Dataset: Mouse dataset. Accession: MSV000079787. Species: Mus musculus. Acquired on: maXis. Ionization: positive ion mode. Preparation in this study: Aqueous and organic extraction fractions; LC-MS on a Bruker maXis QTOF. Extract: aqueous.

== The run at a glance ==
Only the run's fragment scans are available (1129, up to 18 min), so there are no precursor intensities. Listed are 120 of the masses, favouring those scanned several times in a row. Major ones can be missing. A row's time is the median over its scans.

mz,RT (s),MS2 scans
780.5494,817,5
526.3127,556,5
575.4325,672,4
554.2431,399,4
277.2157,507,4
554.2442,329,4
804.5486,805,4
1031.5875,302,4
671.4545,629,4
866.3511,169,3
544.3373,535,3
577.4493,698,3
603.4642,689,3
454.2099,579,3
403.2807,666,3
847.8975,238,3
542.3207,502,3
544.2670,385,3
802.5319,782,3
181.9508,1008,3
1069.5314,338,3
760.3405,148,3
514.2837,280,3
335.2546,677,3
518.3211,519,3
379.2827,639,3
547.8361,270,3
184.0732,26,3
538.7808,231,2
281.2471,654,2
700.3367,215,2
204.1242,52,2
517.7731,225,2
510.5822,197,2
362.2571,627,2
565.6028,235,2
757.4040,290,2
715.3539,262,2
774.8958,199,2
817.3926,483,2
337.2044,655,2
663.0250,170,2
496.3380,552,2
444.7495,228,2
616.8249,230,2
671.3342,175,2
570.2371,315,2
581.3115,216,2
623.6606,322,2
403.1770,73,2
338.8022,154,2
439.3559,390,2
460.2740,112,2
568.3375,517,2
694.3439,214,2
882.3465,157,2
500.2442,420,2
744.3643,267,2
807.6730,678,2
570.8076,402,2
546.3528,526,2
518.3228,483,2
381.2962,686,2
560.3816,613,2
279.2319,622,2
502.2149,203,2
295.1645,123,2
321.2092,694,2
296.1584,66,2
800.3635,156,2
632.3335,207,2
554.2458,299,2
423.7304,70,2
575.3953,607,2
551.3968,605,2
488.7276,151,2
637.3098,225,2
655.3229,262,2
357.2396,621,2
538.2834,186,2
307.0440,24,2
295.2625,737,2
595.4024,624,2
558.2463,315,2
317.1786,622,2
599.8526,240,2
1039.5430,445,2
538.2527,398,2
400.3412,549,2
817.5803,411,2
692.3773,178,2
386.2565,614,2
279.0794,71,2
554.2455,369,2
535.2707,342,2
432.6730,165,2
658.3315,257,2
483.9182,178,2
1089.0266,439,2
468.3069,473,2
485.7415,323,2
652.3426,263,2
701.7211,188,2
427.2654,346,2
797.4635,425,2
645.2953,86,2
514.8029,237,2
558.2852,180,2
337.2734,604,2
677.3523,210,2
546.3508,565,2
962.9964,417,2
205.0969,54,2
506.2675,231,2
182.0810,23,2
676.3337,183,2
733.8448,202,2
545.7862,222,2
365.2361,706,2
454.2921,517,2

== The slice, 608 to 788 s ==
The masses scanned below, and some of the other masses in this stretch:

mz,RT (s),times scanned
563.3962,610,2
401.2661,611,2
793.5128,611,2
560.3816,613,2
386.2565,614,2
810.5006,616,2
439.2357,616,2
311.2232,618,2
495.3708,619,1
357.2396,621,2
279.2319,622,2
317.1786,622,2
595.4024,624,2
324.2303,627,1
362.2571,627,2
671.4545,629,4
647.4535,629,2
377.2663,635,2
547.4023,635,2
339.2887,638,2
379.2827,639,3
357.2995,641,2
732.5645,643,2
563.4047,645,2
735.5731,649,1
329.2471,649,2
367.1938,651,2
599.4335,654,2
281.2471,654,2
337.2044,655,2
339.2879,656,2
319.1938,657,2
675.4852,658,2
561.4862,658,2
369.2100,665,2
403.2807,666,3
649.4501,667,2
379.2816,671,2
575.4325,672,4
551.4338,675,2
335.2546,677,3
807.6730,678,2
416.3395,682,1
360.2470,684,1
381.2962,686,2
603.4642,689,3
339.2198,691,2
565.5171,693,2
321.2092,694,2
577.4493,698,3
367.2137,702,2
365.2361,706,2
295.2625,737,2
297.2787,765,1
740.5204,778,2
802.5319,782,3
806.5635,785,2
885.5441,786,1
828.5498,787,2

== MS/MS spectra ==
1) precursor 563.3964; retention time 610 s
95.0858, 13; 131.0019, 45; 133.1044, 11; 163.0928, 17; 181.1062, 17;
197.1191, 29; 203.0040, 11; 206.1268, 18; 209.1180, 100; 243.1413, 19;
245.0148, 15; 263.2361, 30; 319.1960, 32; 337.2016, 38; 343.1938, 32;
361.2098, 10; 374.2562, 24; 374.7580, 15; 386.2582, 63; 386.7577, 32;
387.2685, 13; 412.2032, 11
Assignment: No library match. No confident formula. By mass alone: 95.0858 C7H11+.

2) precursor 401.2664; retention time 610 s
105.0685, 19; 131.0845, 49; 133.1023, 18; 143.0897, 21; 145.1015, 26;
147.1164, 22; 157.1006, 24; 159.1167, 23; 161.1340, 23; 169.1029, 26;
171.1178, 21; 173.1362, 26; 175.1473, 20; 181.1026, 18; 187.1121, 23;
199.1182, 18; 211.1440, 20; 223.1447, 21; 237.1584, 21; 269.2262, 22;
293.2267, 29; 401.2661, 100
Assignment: Tentative composition C25H37O4+.

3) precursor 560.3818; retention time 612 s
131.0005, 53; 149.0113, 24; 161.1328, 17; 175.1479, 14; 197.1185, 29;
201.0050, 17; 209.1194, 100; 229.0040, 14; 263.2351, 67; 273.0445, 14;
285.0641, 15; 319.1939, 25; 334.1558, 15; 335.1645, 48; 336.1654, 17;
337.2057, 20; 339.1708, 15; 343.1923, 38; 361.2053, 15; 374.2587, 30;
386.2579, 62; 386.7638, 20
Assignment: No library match. No confident formula. By mass alone: 161.1328 C12H17+.

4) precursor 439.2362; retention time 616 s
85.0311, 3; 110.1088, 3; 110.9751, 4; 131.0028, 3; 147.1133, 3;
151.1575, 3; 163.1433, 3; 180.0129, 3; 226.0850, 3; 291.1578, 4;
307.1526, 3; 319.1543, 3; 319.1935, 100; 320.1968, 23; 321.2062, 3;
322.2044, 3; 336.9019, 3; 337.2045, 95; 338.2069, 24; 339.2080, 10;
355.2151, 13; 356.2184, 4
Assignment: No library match. Ranked ion formulas (unconfirmed): C21H35N4O4S+ 0.10.

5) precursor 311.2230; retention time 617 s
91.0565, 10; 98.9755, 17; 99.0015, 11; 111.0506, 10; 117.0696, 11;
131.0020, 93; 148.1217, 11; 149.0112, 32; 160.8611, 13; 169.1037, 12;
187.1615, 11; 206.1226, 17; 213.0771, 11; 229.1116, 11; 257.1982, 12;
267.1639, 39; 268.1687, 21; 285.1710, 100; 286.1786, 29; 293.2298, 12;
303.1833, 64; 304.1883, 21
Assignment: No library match. No confident formula.

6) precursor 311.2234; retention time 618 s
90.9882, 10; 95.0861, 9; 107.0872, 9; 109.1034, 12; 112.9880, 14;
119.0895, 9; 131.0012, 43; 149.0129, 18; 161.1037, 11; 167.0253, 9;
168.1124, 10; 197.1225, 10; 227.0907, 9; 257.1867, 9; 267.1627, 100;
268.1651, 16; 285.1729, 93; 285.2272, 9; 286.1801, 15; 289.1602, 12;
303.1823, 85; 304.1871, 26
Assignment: Tentative composition C18H31O4+. The call may need more than this one scan. Some main peaks are unassigned, so the spectrum may be mixed.

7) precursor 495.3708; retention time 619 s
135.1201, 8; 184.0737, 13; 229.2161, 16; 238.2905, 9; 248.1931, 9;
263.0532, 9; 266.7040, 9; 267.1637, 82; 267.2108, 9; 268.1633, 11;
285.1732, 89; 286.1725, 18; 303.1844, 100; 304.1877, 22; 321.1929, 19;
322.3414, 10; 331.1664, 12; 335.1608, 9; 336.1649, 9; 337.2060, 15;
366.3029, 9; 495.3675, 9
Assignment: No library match. No confident formula.

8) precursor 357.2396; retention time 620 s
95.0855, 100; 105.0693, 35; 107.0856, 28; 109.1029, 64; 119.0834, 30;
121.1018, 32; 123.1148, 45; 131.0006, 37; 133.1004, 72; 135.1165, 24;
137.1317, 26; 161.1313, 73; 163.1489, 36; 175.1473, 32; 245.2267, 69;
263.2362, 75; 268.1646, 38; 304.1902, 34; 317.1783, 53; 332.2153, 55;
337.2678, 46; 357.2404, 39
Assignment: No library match. No confident formula. By mass alone: 163.1489 C12H19+, 135.1165 C10H15+, 121.1018 C9H13+, 107.0856 C8H11+, 105.0693 C8H9+, 95.0855 C7H11+.

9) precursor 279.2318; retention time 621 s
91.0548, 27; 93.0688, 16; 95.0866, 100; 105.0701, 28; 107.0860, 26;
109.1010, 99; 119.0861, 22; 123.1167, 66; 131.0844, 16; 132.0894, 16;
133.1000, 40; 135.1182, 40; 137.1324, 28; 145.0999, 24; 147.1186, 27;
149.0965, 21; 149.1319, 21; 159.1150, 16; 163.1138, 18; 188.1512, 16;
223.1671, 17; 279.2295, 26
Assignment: The ion is C18H31O2+. (p = 1.00).
Peaks: 279.2295 C18H31O2+ (precursor) | 149.1319 C11H17+ | 149.0965 C10H13O+ | 145.0999 C11H13+ | 137.1324 C10H17+ | 133.1000 C10H13+ | 131.0844 C10H11+ | 123.1167 C9H15+ | 119.0861 C9H11+ | 109.1010 C8H13+ | 107.0860 C8H11+ | 105.0701 C8H9+ | 95.0866 C7H11+ | 93.0688 C7H9+ | 91.0548 C7H7+

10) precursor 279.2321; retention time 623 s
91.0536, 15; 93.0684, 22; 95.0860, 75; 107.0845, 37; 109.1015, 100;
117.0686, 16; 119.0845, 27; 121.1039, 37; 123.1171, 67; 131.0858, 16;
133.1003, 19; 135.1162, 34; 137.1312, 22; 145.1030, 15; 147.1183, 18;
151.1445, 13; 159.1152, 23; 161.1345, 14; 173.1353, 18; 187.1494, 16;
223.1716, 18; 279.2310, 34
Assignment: A weak lead: FA 18:3, C18H30O2, [M+H]+. (p = 0.52).
Peaks: 279.2310 C18H31O2+ (precursor) | 137.1312 C10H17+ | 135.1162 C10H15+ | 133.1003 C10H13+ | 131.0858 C10H11+ | 123.1171 C9H15+ | 119.0845 C9H11+ | 117.0686 C9H9+ | 109.1015 C8H13+ | 107.0845 C8H11+ | 95.0860 C7H11+ | 91.0536 C7H7+

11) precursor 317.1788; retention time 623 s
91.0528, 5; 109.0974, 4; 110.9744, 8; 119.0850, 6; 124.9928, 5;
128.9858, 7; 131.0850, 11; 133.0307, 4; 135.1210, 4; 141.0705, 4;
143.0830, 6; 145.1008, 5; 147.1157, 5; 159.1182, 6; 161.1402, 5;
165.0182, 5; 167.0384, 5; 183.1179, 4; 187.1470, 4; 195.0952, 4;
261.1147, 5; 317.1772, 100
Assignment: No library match. No confident formula. By mass alone: 161.1402 C6H17N4O+, 145.1008 C11H13+, 141.0705 C11H9+, 131.0850 C10H11+, 119.0850 C9H11+.

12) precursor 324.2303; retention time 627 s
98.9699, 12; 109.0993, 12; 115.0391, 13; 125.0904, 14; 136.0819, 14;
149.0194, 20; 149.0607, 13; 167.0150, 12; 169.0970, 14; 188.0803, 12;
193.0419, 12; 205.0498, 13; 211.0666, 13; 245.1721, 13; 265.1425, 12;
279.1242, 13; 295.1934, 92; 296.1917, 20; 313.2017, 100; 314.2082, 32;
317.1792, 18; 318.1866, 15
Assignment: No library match. No confident formula. By mass alone: 115.0391 C5H7O3+.

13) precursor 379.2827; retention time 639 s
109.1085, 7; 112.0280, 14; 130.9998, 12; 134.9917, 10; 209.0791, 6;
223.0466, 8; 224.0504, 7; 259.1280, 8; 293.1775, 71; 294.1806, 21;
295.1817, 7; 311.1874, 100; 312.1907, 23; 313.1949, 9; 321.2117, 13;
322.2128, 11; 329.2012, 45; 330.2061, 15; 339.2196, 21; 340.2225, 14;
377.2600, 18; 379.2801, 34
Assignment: Tentative composition C23H39O4+. This scan alone may not settle the call. Some main peaks are unassigned, so the spectrum may be mixed.

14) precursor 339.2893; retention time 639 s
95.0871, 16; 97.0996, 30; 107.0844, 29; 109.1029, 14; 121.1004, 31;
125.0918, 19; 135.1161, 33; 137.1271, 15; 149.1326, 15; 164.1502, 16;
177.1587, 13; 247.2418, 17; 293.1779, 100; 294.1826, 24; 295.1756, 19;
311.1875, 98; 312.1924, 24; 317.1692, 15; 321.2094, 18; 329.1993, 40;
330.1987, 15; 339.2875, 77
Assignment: Tentative composition C21H39O3+. Some main peaks are unassigned, so the spectrum may be mixed.

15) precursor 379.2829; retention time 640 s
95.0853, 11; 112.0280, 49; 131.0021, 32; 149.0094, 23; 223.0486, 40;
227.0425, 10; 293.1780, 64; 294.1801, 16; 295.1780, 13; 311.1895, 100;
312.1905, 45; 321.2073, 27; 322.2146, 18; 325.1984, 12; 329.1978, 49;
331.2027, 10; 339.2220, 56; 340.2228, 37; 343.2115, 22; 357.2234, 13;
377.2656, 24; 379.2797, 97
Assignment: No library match. No confident formula. By mass alone: 95.0853 C7H11+.

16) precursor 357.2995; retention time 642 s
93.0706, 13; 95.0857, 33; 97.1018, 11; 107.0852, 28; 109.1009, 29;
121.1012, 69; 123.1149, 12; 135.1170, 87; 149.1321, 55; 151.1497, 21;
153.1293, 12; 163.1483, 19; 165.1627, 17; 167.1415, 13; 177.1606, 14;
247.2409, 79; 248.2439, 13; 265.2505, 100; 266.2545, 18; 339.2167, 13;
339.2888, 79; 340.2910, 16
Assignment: Tentative: MG 18:1 (C21H40O4, [M+H]+). (monoacylglycerol).
Peaks: 339.2888 C21H39O3+ (loss of H2O) | 265.2505 C18H33O+ (loss of C3H8O3) | 247.2409 C18H31+ | 167.1415 C11H19O+ | 165.1627 C12H21+ | 163.1483 C12H19+ | 149.1321 C11H17+ | 135.1170 C10H15+ | 121.1012 C9H13+ | 109.1009 C8H13+ | 107.0852 C8H11+ | 97.1018 C7H13+ | 95.0857 C7H11+ | 93.0706 C7H9+

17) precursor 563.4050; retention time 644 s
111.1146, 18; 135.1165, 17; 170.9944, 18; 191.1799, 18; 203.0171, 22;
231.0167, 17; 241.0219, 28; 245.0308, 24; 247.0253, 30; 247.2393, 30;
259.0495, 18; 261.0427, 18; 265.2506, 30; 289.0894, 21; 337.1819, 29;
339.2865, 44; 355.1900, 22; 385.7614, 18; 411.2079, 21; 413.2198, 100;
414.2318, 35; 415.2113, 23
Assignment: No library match. No confident formula. By mass alone: 135.1165 C10H15+.

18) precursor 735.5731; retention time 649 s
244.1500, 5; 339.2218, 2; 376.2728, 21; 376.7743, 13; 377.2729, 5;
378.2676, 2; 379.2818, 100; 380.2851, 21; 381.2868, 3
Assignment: The ion is C42H80NaO8+. (p = 0.95) Likely class: Glycerolipids.

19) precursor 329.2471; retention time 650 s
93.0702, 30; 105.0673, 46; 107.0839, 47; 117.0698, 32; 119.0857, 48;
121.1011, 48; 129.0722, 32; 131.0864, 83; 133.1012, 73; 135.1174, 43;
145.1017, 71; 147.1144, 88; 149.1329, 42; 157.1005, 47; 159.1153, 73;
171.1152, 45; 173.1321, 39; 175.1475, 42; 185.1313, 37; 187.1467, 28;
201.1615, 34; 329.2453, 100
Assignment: The ion is C22H33O2+. (p = 1.00).
Peaks: 329.2453 C22H33O2+ (precursor) | 187.1467 C14H19+ | 185.1313 C14H17+ | 175.1475 C13H19+ | 173.1321 C13H17+ | 159.1153 C12H15+ | 157.1005 C12H13+ | 149.1329 C11H17+ | 145.1017 C11H13+ | 135.1174 C10H15+ | 133.1012 C10H13+ | 131.0864 C10H11+ | 121.1011 C9H13+ | 119.0857 C9H11+ | 117.0698 C9H9+ | 93.0702 C7H9+

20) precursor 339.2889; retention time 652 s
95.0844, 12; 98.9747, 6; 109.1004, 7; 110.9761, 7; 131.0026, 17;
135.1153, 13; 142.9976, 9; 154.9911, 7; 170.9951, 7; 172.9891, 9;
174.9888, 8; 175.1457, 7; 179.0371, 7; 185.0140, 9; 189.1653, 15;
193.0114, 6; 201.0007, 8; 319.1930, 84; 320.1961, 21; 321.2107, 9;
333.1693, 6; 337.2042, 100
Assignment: Tentative composition C21H39O3+. Some main peaks are unassigned, so the spectrum may be mixed.

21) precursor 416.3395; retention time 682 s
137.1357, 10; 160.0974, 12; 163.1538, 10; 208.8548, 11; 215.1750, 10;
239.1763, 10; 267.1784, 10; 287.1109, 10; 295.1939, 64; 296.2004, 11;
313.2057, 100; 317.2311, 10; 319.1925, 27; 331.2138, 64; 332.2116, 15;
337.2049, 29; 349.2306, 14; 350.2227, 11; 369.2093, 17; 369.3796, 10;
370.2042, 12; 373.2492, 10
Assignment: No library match. No confident formula. By mass alone: 163.1538 C6H19N4O+.

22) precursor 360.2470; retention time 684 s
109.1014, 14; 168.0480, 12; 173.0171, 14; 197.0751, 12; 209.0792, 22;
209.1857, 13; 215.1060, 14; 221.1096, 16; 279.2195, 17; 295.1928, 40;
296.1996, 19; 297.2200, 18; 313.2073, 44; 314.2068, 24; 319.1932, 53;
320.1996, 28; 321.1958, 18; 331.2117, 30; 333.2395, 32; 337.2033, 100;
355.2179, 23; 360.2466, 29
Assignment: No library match. No confident formula. Mass differences fit C2H6O to 314.2068. By mass alone: 109.1014 C8H13+.

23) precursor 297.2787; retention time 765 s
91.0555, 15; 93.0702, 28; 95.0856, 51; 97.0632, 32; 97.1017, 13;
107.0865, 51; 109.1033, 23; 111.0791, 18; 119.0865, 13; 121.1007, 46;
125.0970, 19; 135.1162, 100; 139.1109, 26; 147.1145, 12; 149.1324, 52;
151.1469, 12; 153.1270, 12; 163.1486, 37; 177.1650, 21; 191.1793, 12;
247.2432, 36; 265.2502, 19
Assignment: A weak lead: FA 18:1 methyl ester, C19H36O2, [M+H]+. (p = 0.55).
Peaks: 265.2502 C18H33O+ (loss of CH4O) | 247.2432 C18H31+ | 163.1486 C12H19+ | 153.1270 C10H17O+ | 151.1469 C11H19+ | 149.1324 C11H17+ | 139.1109 C9H15O+ | 135.1162 C10H15+ | 125.0970 C8H13O+ | 121.1007 C9H13+ | 119.0865 C9H11+ | 111.0791 C7H11O+ | 107.0865 C8H11+ | 97.1017 C7H13+ | 95.0856 C7H11+ | 93.0702 C7H9+

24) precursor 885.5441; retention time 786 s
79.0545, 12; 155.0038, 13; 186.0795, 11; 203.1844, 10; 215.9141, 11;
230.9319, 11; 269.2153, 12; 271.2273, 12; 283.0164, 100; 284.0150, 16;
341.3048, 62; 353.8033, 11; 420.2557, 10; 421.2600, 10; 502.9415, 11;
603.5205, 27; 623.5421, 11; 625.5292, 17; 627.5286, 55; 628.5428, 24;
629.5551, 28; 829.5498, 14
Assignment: A weak lead: PI 36:2, C45H83O13P, [M+Na]+. (p = 0.59).
Peaks: 829.5498 C43H83NaO11P+ (loss of C2O2) | 623.5421 C42H71O3+ | 341.3048 C21H41O3+ | 271.2273 C16H31O3+ | 79.0545 C6H7+

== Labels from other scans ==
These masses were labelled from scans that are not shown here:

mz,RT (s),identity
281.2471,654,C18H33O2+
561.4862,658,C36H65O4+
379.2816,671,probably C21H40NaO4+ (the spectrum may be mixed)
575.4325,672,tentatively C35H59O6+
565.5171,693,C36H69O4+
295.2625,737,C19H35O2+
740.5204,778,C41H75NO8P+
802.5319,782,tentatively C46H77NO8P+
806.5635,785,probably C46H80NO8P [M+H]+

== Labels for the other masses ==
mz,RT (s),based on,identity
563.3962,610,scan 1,unlabelled
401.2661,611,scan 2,tentatively C25H37O4+
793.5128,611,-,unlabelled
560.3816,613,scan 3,unlabelled
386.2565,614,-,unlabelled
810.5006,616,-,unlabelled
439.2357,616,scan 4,unlabelled
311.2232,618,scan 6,tentatively C18H31O4+ (the spectrum may be mixed)
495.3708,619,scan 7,unlabelled
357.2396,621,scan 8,unlabelled
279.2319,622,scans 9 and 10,"tentatively FA 18:3, C18H30O2 [M+H]+"
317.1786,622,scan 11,unlabelled
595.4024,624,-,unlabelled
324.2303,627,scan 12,unlabelled
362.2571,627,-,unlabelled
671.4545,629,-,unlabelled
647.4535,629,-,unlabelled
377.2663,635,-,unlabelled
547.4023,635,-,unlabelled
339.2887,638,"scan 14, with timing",probably [M+H-H2O]+ of the molecule that gives 357.2995 (tentatively MG 18:1 or an isomer)
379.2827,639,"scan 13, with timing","tentatively C23H39O4+ (the spectrum may be mixed), though it may just be [M+Na]+ of the molecule that gives 357.2995 (tentatively MG 18:1 or an isomer)"
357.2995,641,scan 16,"tentatively MG 18:1 or an isomer, C21H40O4 [M+H]+"
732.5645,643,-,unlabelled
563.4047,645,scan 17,unlabelled
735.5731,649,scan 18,C42H80NaO8+
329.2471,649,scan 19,C22H33O2+
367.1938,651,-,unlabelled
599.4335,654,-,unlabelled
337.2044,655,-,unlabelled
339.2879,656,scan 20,tentatively C21H39O3+ (the spectrum may be mixed)
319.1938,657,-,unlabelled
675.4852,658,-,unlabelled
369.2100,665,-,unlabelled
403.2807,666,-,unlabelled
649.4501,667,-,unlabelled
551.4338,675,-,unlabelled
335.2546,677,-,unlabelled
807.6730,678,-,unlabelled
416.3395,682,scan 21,unlabelled
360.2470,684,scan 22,unlabelled
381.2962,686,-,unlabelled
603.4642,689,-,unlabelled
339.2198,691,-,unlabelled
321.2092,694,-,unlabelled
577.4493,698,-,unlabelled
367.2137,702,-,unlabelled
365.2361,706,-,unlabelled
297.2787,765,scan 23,"tentatively FA 18:1 methyl ester, C19H36O2 [M+H]+"
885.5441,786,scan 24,"tentatively PI 36:2, C45H83O13P [M+Na]+"
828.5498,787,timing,probably [M+Na]+ of the molecule that gives 806.5635 (C46H80NO8P)

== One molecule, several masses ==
- At 641 s, 2 masses probably come from one molecule, tentatively MG 18:1 or an isomer (C21H40O4): 357.2995 [M+H]+ and 339.2887 [M+H-H2O]+.
- At 785 s, 2 masses probably come from one molecule, C46H80NO8P: 806.5635 [M+H]+ and 828.5498 [M+Na]+.